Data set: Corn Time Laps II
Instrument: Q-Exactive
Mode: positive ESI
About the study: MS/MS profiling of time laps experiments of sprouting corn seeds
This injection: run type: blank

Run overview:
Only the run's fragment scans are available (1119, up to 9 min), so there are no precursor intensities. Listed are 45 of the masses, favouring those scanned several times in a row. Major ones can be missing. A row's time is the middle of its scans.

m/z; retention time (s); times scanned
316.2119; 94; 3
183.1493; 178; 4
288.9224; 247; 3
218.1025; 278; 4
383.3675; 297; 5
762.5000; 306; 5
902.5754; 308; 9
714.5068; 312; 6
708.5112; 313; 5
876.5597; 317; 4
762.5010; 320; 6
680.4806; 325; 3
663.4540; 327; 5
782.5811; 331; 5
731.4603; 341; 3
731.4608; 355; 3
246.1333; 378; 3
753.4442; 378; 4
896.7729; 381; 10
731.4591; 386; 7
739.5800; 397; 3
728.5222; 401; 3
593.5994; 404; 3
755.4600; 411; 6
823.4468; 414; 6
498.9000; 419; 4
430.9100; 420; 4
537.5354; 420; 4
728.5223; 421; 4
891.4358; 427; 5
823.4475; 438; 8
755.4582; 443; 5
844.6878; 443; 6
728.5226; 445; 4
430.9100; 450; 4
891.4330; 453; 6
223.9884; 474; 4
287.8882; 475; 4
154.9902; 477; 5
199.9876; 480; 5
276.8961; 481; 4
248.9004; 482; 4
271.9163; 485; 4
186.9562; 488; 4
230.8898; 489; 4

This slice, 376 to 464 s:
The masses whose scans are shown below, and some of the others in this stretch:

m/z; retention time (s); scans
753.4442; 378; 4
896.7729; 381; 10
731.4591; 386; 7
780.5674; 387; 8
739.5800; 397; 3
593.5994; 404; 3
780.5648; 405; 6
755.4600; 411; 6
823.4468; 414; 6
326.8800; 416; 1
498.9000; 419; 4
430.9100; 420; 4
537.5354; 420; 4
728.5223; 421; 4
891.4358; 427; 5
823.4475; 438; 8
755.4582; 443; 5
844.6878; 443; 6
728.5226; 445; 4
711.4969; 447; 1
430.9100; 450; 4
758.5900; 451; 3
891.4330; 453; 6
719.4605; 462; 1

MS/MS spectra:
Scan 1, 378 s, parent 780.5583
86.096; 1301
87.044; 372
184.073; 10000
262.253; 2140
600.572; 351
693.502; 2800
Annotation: Fragments are those of a phosphatidylcholine. Mass fits PC 36:5, C44H78NO8P, as [M+H]+. Sum composition; the individual chains are not resolved.
Annotated peaks: 86.096 C5H12N+ | 184.073 C5H15NO4P+ | 262.253 C18H32N+

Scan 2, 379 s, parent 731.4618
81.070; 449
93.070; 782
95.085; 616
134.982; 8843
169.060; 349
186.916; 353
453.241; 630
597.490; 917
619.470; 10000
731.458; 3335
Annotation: Likely formula C40H69O8P ([M+Na]+, ion C40H69NaO8P+). Estimated probability 0.92. Class: Glycerophospholipids.
Annotated peaks: 81.070 C6H9+ | 93.070 C7H9+ | 95.085 C7H11+ | 134.982 CH5NaO4P+ | 453.241 C24H38O6P+ | 597.490 C39H65O4+ | 731.458 precursor

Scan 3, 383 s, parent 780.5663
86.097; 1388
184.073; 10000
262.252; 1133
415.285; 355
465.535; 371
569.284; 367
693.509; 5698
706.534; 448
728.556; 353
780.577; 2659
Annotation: Likely the lipid SM 38:7;O3 (C43H75N2O7P, [M+NH4]+). Estimated probability 0.74.
Annotated peaks: 86.097 C5H12N+ | 184.073 C5H15NO4P+ | 262.252 C18H32N+

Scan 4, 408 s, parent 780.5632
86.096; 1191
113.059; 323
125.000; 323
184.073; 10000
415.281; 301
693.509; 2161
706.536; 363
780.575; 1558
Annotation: Likely the lipid SM 38:7;O3 (C43H75N2O7P, [M+NH4]+). Estimated probability 0.76.
Annotated peaks: 86.096 C5H12N+ | 184.073 C5H15NO4P+

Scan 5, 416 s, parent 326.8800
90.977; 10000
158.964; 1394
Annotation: Likely inorganic or metal-containing ion. Estimated probability 0.65.

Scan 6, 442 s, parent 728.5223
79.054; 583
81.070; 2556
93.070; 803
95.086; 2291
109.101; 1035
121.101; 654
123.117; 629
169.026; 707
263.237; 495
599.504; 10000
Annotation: Likely CCCCCC=CCC=CCCCCCCCC(=O)OCC(COP(=O)(O)OC)OC(=O)CCCCCCCC=CCC=CCCCCC or a close isomer (C40H71O8P, [M+NH4]+). Estimated probability 0.74. Class: Glycerophospholipids.
Annotated peaks: 79.054 C6H7+ | 81.070 C6H9+ | 93.070 C7H9+ | 95.086 C7H11+ | 109.101 C8H13+ | 121.101 C9H13+ | 123.117 C9H15+ | 169.026 C4H10O5P+ | 263.237 C18H31O+ | 599.504 C39H67O4+

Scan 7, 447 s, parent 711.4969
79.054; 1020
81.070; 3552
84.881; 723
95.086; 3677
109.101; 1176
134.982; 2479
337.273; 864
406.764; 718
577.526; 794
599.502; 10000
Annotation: Comes out with scan 6, and the two masses fit one molecule, C40H71O8P, as [M+NH4]+ there and [M+H]+ here. Tentatively CCCCCC=CCC=CCCCCCCCC(=O)OCC(COP(=O)(O)OC)OC(=O)CCCCCCCC=CCC=CCCCCC or a related isomer (C40H71O8P, [M+H]+). This scan alone may not settle the call. Estimated probability 0.53.
Annotated peaks: 79.054 C6H7+ | 81.070 C6H9+ | 95.086 C7H11+ | 109.101 C8H13+ | 337.273 C21H37O3+ | 599.502 C39H67O4+

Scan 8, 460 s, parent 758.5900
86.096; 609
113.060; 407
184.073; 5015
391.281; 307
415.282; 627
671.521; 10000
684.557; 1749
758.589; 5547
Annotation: Candidate ion formulas, none certain: C44H81NNaO7+, score 0.16. Low-mass fragments fit 86.096 C5H12N+.

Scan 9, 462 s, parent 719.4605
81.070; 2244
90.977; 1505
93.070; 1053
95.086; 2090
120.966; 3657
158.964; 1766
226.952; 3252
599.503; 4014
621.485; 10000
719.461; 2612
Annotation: Tentative composition C39H69NaO8P+. Estimated probability 0.67.
Annotated peaks: 81.070 C6H9+ | 93.070 C7H9+ | 95.086 C7H11+ | 599.503 C37H68NaO4+ | 621.485 C39H66NaO4+ | 719.461 precursor

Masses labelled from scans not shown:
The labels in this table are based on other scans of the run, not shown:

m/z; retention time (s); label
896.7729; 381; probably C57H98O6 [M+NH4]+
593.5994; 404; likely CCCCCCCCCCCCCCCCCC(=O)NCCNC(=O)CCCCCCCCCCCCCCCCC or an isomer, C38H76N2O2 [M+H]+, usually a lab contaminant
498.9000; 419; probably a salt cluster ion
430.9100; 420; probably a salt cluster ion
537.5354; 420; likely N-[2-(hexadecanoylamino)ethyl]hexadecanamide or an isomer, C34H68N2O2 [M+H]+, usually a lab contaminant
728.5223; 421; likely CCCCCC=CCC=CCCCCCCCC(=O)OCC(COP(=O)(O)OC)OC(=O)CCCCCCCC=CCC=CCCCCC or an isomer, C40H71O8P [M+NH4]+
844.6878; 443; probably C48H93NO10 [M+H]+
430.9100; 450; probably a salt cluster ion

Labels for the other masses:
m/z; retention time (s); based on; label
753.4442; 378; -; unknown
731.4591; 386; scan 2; probably C40H69O8P [M+Na]+
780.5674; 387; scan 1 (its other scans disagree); PC 36:5, C44H78NO8P [M+H]+
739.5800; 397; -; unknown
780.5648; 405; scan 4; likely SM 38:7;O3, C43H75N2O7P [M+NH4]+
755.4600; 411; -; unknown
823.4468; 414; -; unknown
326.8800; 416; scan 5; probably an inorganic or metal-containing ion
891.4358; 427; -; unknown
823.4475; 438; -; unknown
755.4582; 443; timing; probably [M+2Na-H]+ of the molecule that gives 728.5226 (C40H71O8P)
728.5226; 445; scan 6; likely CCCCCC=CCC=CCCCCCCCC(=O)OCC(COP(=O)(O)OC)OC(=O)CCCCCCCC=CCC=CCCCCC or an isomer, C40H71O8P [M+NH4]+
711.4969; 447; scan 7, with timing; probably [M+H]+ of the molecule that gives 728.5226 (C40H71O8P)
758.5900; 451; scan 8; unknown
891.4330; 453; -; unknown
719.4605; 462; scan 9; tentatively C39H69NaO8P+

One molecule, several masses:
- At 445 s, 3 masses probably come from one molecule, likely CCCCCC=CCC=CCCCCCCCC(=O)OCC(COP(=O)(O)OC)OC(=O)CCCCCCCC=CCC=CCCCCC or an isomer (C40H71O8P): 728.5226 [M+NH4]+, 711.4969 [M+H]+ and 755.4582 [M+2Na-H]+.